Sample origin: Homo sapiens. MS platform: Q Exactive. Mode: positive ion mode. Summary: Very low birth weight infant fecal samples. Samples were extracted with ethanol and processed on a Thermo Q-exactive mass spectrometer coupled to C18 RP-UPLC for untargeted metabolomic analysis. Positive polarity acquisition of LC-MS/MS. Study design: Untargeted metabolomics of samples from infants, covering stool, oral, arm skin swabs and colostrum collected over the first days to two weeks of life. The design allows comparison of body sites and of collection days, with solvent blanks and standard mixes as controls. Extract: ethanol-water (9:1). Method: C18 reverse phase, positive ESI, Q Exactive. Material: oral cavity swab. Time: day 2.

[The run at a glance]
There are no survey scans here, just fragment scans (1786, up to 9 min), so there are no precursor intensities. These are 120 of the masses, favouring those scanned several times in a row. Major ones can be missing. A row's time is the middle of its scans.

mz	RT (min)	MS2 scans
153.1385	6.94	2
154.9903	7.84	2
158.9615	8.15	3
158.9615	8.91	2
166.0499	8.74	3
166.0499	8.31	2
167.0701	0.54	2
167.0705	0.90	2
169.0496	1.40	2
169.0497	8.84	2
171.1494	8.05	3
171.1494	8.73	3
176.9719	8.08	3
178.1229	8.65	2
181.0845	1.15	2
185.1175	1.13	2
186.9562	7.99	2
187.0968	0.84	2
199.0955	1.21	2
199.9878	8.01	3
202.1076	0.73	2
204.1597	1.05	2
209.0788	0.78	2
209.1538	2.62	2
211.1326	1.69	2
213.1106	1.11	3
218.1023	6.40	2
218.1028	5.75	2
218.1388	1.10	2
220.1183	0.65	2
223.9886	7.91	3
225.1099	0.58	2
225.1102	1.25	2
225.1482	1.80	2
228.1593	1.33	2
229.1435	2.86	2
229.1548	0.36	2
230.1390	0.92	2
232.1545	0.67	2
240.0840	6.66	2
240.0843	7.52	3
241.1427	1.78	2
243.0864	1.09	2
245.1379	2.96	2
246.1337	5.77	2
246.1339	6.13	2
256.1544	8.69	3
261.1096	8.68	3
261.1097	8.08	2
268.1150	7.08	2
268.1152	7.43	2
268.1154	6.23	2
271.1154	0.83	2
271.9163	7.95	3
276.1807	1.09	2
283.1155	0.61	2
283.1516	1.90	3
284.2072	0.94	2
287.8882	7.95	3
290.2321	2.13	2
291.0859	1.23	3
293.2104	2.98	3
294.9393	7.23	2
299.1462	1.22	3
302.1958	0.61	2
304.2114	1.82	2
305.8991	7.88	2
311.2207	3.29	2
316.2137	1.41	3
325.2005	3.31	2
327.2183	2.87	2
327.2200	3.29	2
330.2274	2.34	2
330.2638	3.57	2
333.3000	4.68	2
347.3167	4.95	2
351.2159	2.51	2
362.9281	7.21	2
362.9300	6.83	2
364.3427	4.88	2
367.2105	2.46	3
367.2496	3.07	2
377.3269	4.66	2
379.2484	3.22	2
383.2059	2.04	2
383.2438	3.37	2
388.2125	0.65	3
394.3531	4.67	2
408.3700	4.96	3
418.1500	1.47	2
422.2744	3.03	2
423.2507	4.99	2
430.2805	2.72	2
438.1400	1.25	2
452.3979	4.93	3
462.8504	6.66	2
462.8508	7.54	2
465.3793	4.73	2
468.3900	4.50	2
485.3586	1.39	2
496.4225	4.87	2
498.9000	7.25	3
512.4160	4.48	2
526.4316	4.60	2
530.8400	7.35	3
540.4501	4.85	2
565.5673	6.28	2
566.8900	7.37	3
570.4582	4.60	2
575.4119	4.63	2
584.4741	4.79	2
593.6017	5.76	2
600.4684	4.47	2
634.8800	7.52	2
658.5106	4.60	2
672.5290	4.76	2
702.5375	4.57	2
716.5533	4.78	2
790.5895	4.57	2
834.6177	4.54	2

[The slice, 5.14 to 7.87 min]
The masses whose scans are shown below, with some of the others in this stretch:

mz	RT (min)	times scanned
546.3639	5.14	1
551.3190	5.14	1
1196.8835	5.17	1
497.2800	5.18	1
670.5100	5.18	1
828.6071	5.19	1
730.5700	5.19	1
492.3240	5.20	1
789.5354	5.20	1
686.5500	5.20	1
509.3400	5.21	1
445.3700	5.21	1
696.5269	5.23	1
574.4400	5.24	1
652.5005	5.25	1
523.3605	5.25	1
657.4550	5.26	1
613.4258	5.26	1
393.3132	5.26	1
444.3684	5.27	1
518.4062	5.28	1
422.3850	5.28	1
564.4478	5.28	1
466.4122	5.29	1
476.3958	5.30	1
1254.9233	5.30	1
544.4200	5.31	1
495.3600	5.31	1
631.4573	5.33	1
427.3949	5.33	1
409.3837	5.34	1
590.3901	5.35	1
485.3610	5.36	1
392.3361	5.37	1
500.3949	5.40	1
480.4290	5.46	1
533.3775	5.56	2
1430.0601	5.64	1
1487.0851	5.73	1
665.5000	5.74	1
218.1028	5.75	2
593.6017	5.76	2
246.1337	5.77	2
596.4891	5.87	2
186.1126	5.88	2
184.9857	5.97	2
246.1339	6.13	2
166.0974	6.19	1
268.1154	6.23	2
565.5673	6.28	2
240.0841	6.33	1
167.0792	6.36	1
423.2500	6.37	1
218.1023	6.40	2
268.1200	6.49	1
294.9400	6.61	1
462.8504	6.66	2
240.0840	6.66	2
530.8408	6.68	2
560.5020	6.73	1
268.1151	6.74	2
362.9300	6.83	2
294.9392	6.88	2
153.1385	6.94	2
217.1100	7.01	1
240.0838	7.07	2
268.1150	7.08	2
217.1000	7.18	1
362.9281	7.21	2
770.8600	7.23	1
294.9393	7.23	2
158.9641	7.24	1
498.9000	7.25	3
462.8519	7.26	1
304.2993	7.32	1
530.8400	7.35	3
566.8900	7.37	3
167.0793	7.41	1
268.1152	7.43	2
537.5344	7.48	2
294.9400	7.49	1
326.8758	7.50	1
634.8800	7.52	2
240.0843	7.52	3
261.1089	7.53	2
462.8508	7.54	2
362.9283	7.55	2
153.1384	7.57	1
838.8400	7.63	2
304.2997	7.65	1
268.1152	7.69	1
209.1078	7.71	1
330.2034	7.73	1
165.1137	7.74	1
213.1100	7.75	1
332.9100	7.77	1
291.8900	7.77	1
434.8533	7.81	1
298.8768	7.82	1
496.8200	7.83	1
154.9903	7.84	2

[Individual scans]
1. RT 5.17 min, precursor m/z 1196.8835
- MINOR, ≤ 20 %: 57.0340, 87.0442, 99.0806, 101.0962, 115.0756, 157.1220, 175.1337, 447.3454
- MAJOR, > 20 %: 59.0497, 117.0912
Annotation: Tentatively CC(O)COC(C)COC(C)COC(C)COC(C)COC(C)COC(C)COC(C)COC(C)COC(C)COC(C)COC(C)COC(C)COC(C)COC(C)COC(C)COC(C)COC(C)COC(C)COC(C)CO (C60H122O21, [M+NH4]+).
Fragment ions:
57.0340: C3H5O+
59.0497: C3H7O+
87.0442: C4H7O2+
99.0806: C6H11O+
115.0756: C6H11O2+
117.0912: C6H13O2+
175.1337: C9H19O3+
Chance of each structure for C60H122O21 [M+NH4]+:
CC(O)COC(C)COC(C)COC(C)COC(C)COC(C)COC(C)COC(C)COC(C)COC(C)COC(C)COC(C)COC(C)COC(C)COC(C)COC(C)COC(C)COC(C)COC(C)COC(C)CO: 0.53
something else: 0.47

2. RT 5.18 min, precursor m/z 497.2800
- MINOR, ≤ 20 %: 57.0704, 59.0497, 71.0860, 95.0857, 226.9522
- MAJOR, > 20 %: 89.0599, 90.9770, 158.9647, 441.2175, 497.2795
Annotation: Likely formula C28H43O4P ([M+Na]+, ion C28H43NaO4P+). Likely class: Organic phosphoric acids and derivatives. Another ion of the same compound would help confirm this.
Fragment ions:
57.0704: C4H9+
59.0497: C3H7O+
71.0860: C5H11+
95.0857: C7H11+
441.2175: C24H35NaO4P+ (loss of C4H8)
497.2795: C28H43NaO4P+ (precursor)

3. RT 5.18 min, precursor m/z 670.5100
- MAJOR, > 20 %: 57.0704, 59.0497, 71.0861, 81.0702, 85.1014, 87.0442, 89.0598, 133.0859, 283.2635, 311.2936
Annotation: [M+NH4]+ of C34H68O11; a weak lead is CCCCCCCCCCCCCCCC(=O)OCCOCCOCCOCCOCCOCCOCCOCCOCCO or something close to it. Likely class: Fatty Acyls.
Fragment ions:
57.0704: C4H9+
59.0497: C3H7O+
71.0861: C5H11+
81.0702: C6H9+
85.1014: C6H13+
87.0442: C4H7O2+
89.0598: C4H9O2+
133.0859: C6H13O3+
283.2635: C18H35O2+
311.2936: C20H39O2+

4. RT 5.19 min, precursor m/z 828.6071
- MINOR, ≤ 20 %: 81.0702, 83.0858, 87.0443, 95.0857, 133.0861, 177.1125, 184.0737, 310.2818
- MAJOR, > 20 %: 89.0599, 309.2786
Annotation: [M+NH4]+ of C42H82O14; a weak lead is CCCCCCCCC=CCCCCCCCC(=O)OCCOCCOCCOCCOCCOCCOCCOCCOCCOCCOCCOCCO or something close to it.
Fragment ions:
89.0599: C4H9O2+
95.0857: C7H11+
133.0861: C6H13O3+
177.1125: C8H17O4+
309.2786: C20H37O2+

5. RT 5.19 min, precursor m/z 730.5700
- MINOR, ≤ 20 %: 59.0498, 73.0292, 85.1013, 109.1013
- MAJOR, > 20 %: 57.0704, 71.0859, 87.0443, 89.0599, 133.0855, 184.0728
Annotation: Low-mass fragments fit 109.1013 C8H13+, 89.0599 C4H9O2+, 87.0443 C4H7O2+, 85.1013 C6H13+, 73.0292 C3H5O2+, 71.0859 C5H11+, 59.0498 C3H7O+, 57.0704 C4H9+. No formula scored well. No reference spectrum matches.

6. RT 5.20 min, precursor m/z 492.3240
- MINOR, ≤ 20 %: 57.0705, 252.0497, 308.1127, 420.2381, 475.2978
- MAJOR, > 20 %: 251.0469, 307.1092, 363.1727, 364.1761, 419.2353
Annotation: Appears at about the same time as scan 2, and together they fit one molecule, C28H43O4P, as [M+Na]+ there and [M+NH4]+ here. Tentatively bis(2,4-ditert-butylphenyl) hydrogen phosphate, CC(C)(C)c1ccc(OP(=O)(O)Oc2ccc(C(C)(C)C)cc2C(C)(C)C)c(C(C)(C)C)c1 (C28H43O4P, [M+NH4]+).
Fragment ions:
57.0705: C4H9+
251.0469: C12H12O4P+
307.1092: C16H20O4P+
363.1727: C20H28O4P+
419.2353: C24H36O4P+ (loss of C4H11N)
475.2978: C28H44O4P+ (loss of NH3)
Chance of each structure for C28H43O4P [M+NH4]+:
bis(2,4-ditert-butylphenyl) hydrogen phosphate, CC(C)(C)c1ccc(OP(=O)(O)Oc2ccc(C(C)(C)C)cc2C(C)(C)C)c(C(C)(C)C)c1: 0.64
bis(2,6-ditert-butylphenyl) hydrogen phosphate, CC(C)(C)c1cccc(C(C)(C)C)c1OP(=O)(O)Oc1c(C(C)(C)C)cccc1C(C)(C)C: 0.04
bis(3,5-ditert-butylphenyl) hydrogen phosphate, CC(C)(C)c1cc(OP(=O)(O)Oc2cc(C(C)(C)C)cc(C(C)(C)C)c2)cc(C(C)(C)C)c1: 0.03
something else: 0.29

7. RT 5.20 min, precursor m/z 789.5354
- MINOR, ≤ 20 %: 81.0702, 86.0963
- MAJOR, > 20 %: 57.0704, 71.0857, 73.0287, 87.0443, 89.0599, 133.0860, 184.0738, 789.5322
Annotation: Low-mass fragments fit 89.0599 C4H9O2+, 87.0443 C4H7O2+, 86.0963 C5H12N+, 81.0702 C6H9+, 73.0287 C3H5O2+, 71.0857 C5H11+, 57.0704 C4H9+. No formula scored well. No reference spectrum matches.

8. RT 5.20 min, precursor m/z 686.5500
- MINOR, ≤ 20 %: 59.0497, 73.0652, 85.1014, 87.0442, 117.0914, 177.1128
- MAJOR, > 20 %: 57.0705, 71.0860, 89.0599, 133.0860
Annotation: Low-mass fragments fit 89.0599 C4H9O2+, 87.0442 C4H7O2+, 85.1014 C6H13+, 71.0860 C5H11+, 59.0497 C3H7O+, 57.0705 C4H9+. No formula scored well. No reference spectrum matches.

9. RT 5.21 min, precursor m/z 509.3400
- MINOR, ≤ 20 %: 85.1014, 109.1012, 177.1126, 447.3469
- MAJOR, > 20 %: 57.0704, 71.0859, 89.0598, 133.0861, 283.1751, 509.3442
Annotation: Low-mass fragments fit 109.1012 C8H13+, 89.0598 C4H9O2+, 85.1014 C6H13+, 71.0859 C5H11+, 57.0704 C4H9+. No formula scored well. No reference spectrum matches.

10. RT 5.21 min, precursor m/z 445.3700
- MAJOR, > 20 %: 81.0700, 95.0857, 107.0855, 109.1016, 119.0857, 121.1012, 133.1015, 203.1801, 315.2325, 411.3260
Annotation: Best ion formula, uncertain: C29H49O3+.
Fragment ions:
81.0700: C6H9+
95.0857: C7H11+
107.0855: C8H11+
109.1016: C8H13+
119.0857: C9H11+
121.1012: C9H13+
133.1015: C10H13+
203.1801: C15H23+
315.2325: C21H31O2+
411.3260: C28H43O2+

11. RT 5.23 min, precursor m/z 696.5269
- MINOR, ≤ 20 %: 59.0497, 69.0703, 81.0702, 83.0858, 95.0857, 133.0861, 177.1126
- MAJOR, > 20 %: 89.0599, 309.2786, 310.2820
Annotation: [M+NH4]+ of C36H70O11; a weak lead is CCCCCCCCC=CCCCCCCCC(=O)OCCOCCOCCOCCOCCOCCOCCOCCOCCO or something close to it.
Fragment ions:
59.0497: C3H7O+
89.0599: C4H9O2+
133.0861: C6H13O3+
309.2786: C20H37O2+

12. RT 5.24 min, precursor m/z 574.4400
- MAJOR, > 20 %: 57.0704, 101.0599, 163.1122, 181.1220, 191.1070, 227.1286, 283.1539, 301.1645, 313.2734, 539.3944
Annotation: Low-mass fragments fit 57.0704 C4H9+. No formula scored well. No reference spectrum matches.

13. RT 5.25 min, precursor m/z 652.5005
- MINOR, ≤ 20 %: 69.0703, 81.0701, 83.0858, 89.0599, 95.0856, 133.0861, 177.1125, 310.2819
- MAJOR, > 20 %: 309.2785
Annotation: [M+NH4]+ of C34H66O10; a weak lead is CCCCCCCCC=CCCCCCCCC(=O)OCCOCCOCCOCCOCCOCCOCCOCCO or something close to it.
Fragment ions:
309.2785: C20H37O2+

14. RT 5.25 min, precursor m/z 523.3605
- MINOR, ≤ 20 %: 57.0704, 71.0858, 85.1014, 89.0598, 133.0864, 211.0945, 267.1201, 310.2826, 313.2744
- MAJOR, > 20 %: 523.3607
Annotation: Best ion formula, uncertain: C28H52NaO7+.
Fragment ions:
57.0704: C4H9+
71.0858: C5H11+
85.1014: C6H13+
211.0945: C9H16NaO4+
267.1201: C12H20NaO5+
313.2744: C19H37O3+
523.3607: C28H52NaO7+ (precursor)

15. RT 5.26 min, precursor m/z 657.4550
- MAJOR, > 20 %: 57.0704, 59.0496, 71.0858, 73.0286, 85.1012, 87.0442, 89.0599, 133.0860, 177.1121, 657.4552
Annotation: Appears at about the same time as scan 13, and the two masses fit one molecule, C34H66O10, as [M+NH4]+ there and [M+Na]+ here. Without that clue: Best ion formula, uncertain: C36H65O10+. Another ion of the same compound would help confirm this.
Fragment ions:
57.0704: C4H9+
59.0496: C3H7O+
71.0858: C5H11+
73.0286: C3H5O2+
85.1012: C6H13+
87.0442: C4H7O2+
657.4552: C36H65O10+ (precursor)

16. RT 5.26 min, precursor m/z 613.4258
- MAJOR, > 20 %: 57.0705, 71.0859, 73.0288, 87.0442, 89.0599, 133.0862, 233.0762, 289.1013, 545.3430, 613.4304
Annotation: Low-mass fragments fit 89.0599 C4H9O2+, 87.0442 C4H7O2+, 73.0288 C3H5O2+, 71.0859 C5H11+, 57.0705 C4H9+. No formula scored well. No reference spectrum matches.

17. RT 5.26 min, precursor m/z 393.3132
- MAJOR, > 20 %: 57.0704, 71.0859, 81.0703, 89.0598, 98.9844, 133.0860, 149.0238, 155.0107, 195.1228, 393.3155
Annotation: Low-mass fragments fit 89.0598 C4H9O2+, 81.0703 C6H9+, 71.0859 C5H11+, 57.0704 C4H9+. No formula scored well. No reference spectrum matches.

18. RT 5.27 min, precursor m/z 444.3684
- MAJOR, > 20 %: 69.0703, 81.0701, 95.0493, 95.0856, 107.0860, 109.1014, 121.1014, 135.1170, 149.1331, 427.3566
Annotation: Best ion formula, uncertain: C25H50NO5+. Another ion of the same compound would help confirm this.
Fragment ions:
69.0703: C5H9+
81.0701: C6H9+
95.0493: C6H7O+
95.0856: C7H11+
107.0860: C8H11+
109.1014: C8H13+
121.1014: C9H13+
135.1170: C10H15+
149.1331: C11H17+

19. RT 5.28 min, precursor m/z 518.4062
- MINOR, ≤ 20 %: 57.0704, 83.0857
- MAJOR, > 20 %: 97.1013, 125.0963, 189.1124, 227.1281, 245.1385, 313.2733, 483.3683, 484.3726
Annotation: Best ion formula, uncertain: C28H56NO7+.
Fragment ions:
57.0704: C4H9+
83.0857: C6H11+
97.1013: C7H13+
125.0963: C8H13O+
189.1124: C9H17O4+
227.1281: C12H19O4+
245.1385: C12H21O5+
313.2733: C19H37O3+
483.3683: C28H51O6+ (loss of H2O + NH3)

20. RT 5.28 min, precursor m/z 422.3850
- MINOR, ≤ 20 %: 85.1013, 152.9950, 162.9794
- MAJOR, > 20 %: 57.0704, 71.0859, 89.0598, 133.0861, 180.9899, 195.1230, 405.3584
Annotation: Likely formula C23H48O5 ([M+NH4]+, ion C23H52NO5+). A better scan would help confirm this.
Fragment ions:
57.0704: C4H9+
71.0859: C5H11+
85.1013: C6H13+
195.1230: C8H19O5+
405.3584: C23H49O5+ (loss of NH3)
Chance of each structure for C23H48O5 [M+NH4]+:
2-[2-[2-(2-pentadecoxyethoxy)ethoxy]ethoxy]ethanol, CCCCCCCCCCCCCCCOCCOCCOCCOCCO: 0.43
something else: 0.57

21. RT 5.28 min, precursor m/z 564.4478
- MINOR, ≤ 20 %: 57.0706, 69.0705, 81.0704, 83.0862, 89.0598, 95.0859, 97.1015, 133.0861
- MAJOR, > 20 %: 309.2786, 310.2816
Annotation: [M+NH4]+ of C30H58O8; a weak lead is CCCCCCCCC=CCCCCCCCC(=O)OCCOCCOCCOCCOCCOCCO or something close to it.
Fragment ions:
57.0706: C4H9+
81.0704: C6H9+
83.0862: C6H11+
95.0859: C7H11+
309.2786: C20H37O2+

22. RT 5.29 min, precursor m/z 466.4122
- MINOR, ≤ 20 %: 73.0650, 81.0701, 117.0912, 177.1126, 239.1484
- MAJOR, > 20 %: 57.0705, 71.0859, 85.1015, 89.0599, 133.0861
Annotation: [M+NH4]+ of C25H52O6; a weak lead is CCCCCCCCCCCCCCCOCCOCCOCCOCCOCCO or something close to it.
Fragment ions:
57.0705: C4H9+
71.0859: C5H11+
73.0650: C4H9O+
81.0701: C6H9+
85.1015: C6H13+
117.0912: C6H13O2+
239.1484: C10H23O6+

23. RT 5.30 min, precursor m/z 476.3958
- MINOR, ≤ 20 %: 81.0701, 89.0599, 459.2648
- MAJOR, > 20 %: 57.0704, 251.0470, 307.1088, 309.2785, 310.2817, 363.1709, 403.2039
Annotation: Best ion formula, uncertain: C26H54NO6+. A better scan would help confirm this. Some main peaks are unassigned, so the spectrum may be mixed.

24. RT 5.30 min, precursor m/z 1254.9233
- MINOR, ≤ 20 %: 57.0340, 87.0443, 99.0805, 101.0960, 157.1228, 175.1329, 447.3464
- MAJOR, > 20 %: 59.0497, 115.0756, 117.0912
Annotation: Likely CC(O)COC(C)COC(C)COC(C)COC(C)COC(C)COC(C)COC(C)COC(C)COC(C)COC(C)COC(C)COC(C)COC(C)COC(C)COC(C)COC(C)COC(C)COC(C)COC(C)COC(C)CO (C63H128O22, [M+NH4]+).
Fragment ions:
57.0340: C3H5O+
59.0497: C3H7O+
87.0443: C4H7O2+
99.0805: C6H11O+
101.0960: C6H13O+
115.0756: C6H11O2+
117.0912: C6H13O2+
175.1329: C9H19O3+
447.3464: C28H47O4+
Chance of each structure for C63H128O22 [M+NH4]+:
CC(O)COC(C)COC(C)COC(C)COC(C)COC(C)COC(C)COC(C)COC(C)COC(C)COC(C)COC(C)COC(C)COC(C)COC(C)COC(C)COC(C)COC(C)COC(C)COC(C)COC(C)CO: 0.74
something else: 0.26

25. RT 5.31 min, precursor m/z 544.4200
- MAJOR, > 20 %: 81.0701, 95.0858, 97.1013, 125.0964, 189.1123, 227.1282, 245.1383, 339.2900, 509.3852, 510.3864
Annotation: Best ion formula, uncertain: C30H58NO7+.
Fragment ions:
81.0701: C6H9+
95.0858: C7H11+
97.1013: C7H13+
125.0964: C8H13O+
189.1123: C9H17O4+
227.1282: C12H19O4+
245.1383: C12H21O5+
339.2900: C21H39O3+
509.3852: C30H53O6+ (loss of H2O + NH3)

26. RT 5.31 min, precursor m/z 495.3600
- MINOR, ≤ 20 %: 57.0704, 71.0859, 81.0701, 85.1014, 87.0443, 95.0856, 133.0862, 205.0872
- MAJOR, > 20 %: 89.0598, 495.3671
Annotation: Low-mass fragments fit 95.0856 C7H11+, 89.0598 C4H9O2+, 87.0443 C4H7O2+, 85.1014 C6H13+, 81.0701 C6H9+, 71.0859 C5H11+, 57.0704 C4H9+. No formula scored well. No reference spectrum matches.

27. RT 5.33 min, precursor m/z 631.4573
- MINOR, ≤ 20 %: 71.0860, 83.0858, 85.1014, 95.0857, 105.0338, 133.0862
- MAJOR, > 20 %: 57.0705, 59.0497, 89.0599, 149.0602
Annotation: Low-mass fragments fit 95.0857 C7H11+, 89.0599 C4H9O2+, 85.1014 C6H13+, 83.0858 C6H11+, 71.0860 C5H11+, 59.0497 C3H7O+, 57.0705 C4H9+. Formula candidates: C38H63O7+ 0.50. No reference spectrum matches.

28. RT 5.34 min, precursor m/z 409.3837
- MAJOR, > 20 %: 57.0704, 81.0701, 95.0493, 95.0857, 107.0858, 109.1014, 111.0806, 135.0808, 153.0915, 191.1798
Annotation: Best ion formula, uncertain: C30H49+.
Fragment ions:
57.0704: C4H9+
81.0701: C6H9+
95.0857: C7H11+
107.0858: C8H11+
109.1014: C8H13+
191.1798: C14H23+

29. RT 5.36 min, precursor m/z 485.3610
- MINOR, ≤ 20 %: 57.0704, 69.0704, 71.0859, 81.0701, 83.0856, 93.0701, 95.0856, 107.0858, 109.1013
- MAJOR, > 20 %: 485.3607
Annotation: Best ion formula, uncertain: C31H49O4+. A better scan would help confirm this.
Fragment ions:
57.0704: C4H9+
69.0704: C5H9+
71.0859: C5H11+
81.0701: C6H9+
83.0856: C6H11+
93.0701: C7H9+
95.0856: C7H11+
107.0858: C8H11+
109.1013: C8H13+
485.3607: C31H49O4+ (precursor)

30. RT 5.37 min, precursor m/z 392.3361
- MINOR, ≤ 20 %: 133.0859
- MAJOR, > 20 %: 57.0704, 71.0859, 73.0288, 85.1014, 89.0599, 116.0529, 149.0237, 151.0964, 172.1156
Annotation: Likely formula C21H42O5 ([M+NH4]+, ion C21H46NO5+).
Fragment ions:
57.0704: C4H9+
71.0859: C5H11+
73.0288: C3H5O2+
85.1014: C6H13+
151.0964: C6H15O4+
Chance of each structure for C21H42O5 [M+NH4]+:
CCCCCCCCCCCCCCOCCOCCOCCOC=O (in silico): 0.17
something else: 0.83

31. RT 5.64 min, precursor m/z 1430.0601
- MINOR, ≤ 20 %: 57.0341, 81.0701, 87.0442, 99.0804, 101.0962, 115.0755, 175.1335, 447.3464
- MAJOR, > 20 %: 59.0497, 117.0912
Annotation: Low-mass fragments fit 87.0442 C4H7O2+, 59.0497 C3H7O+, 57.0341 C3H5O+. No formula scored well. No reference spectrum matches.

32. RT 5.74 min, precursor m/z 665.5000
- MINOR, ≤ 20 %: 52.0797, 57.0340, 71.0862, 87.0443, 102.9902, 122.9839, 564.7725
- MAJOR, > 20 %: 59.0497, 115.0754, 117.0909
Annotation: Low-mass fragments fit 87.0443 C4H7O2+, 71.0862 C5H11+, 59.0497 C3H7O+, 57.0340 C3H5O+. No formula scored well. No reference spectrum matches.

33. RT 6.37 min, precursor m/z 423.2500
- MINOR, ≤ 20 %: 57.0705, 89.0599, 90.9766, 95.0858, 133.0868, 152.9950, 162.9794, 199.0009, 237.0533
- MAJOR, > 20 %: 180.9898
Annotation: Tentatively dibutyl 2-dibutoxyphosphorylbutanedioate, CCCCOC(=O)CC(C(=O)OCCCC)P(=O)(OCCCC)OCCCC (C20H39O7P, [M+H]+).
Fragment ions:
57.0705: C4H9+
89.0599: C4H9O2+
152.9950: C3H6O5P+
162.9794: C4H4O5P+
180.9898: C4H6O6P+
237.0533: C8H14O6P+
Chance of each structure for C20H39O7P [M+H]+:
dibutyl 2-dibutoxyphosphorylbutanedioate, CCCCOC(=O)CC(C(=O)OCCCC)P(=O)(OCCCC)OCCCC: 0.61
something else: 0.39

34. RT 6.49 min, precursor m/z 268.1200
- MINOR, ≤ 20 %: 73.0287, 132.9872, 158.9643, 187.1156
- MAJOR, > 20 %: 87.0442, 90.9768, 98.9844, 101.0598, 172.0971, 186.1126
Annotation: Low-mass fragments fit 87.0442 C4H7O2+, 73.0287 C3H5O2+. Formula candidates: C10H22NO5S+ 0.13. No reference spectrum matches.

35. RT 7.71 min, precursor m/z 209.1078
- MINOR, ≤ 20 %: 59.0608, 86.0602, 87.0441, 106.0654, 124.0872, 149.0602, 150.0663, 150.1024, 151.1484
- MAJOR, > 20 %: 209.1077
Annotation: Low-mass fragments fit 86.0602 C4H8NO+, 59.0608 C2H7N2+. No formula scored well. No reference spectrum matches.

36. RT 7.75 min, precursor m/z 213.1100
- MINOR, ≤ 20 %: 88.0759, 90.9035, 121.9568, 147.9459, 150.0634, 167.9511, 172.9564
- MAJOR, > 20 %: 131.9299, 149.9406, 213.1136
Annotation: Likely inorganic or metal-containing ion.

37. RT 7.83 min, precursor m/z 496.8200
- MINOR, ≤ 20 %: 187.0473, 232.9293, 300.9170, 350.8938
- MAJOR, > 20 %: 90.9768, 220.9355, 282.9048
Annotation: Likely inorganic or metal-containing ion.

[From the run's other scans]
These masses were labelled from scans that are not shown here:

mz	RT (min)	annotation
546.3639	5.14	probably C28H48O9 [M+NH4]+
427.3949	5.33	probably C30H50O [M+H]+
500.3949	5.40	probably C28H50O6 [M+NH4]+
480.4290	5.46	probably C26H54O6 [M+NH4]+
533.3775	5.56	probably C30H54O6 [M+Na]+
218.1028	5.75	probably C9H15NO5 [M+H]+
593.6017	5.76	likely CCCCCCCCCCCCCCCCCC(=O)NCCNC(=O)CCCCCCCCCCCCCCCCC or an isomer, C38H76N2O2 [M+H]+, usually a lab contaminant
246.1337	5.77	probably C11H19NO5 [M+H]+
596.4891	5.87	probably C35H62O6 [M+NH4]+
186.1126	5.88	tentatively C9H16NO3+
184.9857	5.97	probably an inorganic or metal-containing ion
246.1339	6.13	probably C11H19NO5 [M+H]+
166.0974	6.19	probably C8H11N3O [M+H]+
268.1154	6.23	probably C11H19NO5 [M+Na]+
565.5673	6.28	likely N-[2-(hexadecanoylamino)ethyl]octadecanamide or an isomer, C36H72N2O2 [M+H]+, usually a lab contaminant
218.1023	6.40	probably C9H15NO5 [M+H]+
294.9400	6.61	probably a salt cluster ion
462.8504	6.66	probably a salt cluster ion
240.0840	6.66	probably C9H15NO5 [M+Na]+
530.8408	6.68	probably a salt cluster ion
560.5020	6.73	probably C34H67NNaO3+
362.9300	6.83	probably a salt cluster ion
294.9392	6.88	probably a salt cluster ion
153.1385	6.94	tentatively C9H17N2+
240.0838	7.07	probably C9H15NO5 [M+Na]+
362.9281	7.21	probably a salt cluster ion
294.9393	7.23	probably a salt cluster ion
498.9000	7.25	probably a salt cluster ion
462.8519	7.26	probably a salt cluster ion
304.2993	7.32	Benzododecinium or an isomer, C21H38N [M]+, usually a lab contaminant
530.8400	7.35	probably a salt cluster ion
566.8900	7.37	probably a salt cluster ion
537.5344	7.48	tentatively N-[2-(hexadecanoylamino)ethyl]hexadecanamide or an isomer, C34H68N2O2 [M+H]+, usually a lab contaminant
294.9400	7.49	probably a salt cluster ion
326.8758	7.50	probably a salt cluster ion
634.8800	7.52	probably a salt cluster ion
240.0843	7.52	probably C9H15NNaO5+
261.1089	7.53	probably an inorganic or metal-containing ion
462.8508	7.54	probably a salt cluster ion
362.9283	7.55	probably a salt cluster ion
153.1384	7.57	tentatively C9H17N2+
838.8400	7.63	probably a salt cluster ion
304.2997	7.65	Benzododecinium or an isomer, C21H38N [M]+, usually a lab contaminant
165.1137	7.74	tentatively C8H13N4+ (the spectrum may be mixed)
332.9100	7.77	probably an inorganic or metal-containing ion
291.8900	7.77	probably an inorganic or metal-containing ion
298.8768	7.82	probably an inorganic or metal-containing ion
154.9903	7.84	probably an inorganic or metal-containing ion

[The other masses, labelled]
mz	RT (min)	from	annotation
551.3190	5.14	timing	probably [M+Na]+ of the molecule that gives 546.3639 (C28H48O9)
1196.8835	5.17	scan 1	tentatively CC(O)COC(C)COC(C)COC(C)COC(C)COC(C)COC(C)COC(C)COC(C)COC(C)COC(C)COC(C)COC(C)COC(C)COC(C)COC(C)COC(C)COC(C)COC(C)COC(C)CO, C60H122O21 [M+NH4]+, usually a lab contaminant
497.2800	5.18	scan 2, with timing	probably [M+Na]+ of the molecule that gives 492.3240 (C28H43O4P), usually a lab contaminant
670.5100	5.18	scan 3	tentatively CCCCCCCCCCCCCCCC(=O)OCCOCCOCCOCCOCCOCCOCCOCCOCCO or an isomer, C34H68O11 [M+NH4]+, usually a lab contaminant
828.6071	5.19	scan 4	tentatively CCCCCCCCC=CCCCCCCCC(=O)OCCOCCOCCOCCOCCOCCOCCOCCOCCOCCOCCOCCO or an isomer, C42H82O14 [M+NH4]+, usually a lab contaminant
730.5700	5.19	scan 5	unknown
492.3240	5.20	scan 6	tentatively bis(2,4-ditert-butylphenyl) hydrogen phosphate, C28H43O4P [M+NH4]+, usually a lab contaminant
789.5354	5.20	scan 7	unknown
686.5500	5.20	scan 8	unknown
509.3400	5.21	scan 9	unknown
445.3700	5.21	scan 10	tentatively C29H49O3+
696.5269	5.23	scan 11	tentatively CCCCCCCCC=CCCCCCCCC(=O)OCCOCCOCCOCCOCCOCCOCCOCCOCCO or an isomer, C36H70O11 [M+NH4]+, usually a lab contaminant
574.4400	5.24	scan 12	unknown
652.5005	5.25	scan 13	tentatively CCCCCCCCC=CCCCCCCCC(=O)OCCOCCOCCOCCOCCOCCOCCOCCO or an isomer, C34H66O10 [M+NH4]+, usually a lab contaminant
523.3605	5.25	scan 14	tentatively C28H52NaO7+
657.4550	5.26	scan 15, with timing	tentatively C36H65O10+, though it may just be [M+Na]+ of the molecule that gives 652.5005 (C34H66O10), usually a lab contaminant
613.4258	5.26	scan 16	unknown
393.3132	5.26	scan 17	unknown
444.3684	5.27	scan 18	tentatively C25H50NO5+
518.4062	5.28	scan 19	tentatively C28H56NO7+
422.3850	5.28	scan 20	probably C23H48O5 [M+NH4]+
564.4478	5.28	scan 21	tentatively CCCCCCCCC=CCCCCCCCC(=O)OCCOCCOCCOCCOCCOCCO or an isomer, C30H58O8 [M+NH4]+, usually a lab contaminant
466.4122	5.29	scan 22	tentatively CCCCCCCCCCCCCCCOCCOCCOCCOCCOCCO or an isomer, C25H52O6 [M+NH4]+, usually a lab contaminant
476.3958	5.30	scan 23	tentatively C26H54NO6+ (the spectrum may be mixed)
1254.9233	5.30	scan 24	likely CC(O)COC(C)COC(C)COC(C)COC(C)COC(C)COC(C)COC(C)COC(C)COC(C)COC(C)COC(C)COC(C)COC(C)COC(C)COC(C)COC(C)COC(C)COC(C)COC(C)COC(C)CO, C63H128O22 [M+NH4]+, usually a lab contaminant
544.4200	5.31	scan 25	tentatively C30H58NO7+
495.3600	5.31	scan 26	unknown
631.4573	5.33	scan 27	unknown
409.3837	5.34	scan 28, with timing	probably [M+H-H2O]+ of the molecule that gives 427.3949 (C30H50O)
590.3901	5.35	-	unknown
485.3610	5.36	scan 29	tentatively C31H49O4+
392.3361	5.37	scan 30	probably C21H42O5 [M+NH4]+
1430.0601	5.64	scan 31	unknown
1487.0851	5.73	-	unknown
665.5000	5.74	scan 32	unknown
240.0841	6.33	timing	probably [M+Na]+ of the molecule that gives 218.1023 (C9H15NO5)
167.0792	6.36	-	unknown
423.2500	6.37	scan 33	tentatively dibutyl 2-dibutoxyphosphorylbutanedioate, C20H39O7P [M+H]+, usually a lab contaminant
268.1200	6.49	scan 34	unknown
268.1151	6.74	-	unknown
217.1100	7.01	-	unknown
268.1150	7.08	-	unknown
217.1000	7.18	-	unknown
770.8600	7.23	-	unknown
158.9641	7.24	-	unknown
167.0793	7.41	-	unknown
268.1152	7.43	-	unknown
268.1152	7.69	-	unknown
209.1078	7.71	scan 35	unknown
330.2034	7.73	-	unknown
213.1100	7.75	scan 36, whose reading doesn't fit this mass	unknown
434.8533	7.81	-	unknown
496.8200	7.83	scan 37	probably an inorganic or metal-containing ion

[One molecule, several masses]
- At 5.14 min, 2 masses probably come from one molecule, C28H48O9: 546.3639 [M+NH4]+ and 551.3190 [M+Na]+.
- At 5.20 min, 2 masses probably come from one molecule, tentatively bis(2,4-ditert-butylphenyl) hydrogen phosphate (C28H43O4P), usually a lab contaminant: 492.3240 [M+NH4]+ and 497.2800 [M+Na]+.
- At 5.33 min, 2 masses probably come from one molecule, C30H50O: 427.3949 [M+H]+ and 409.3837 [M+H-H2O]+.
- At 6.40 min, 2 masses probably come from one molecule, C9H15NO5: 218.1023 [M+H]+ and 240.0841 [M+Na]+.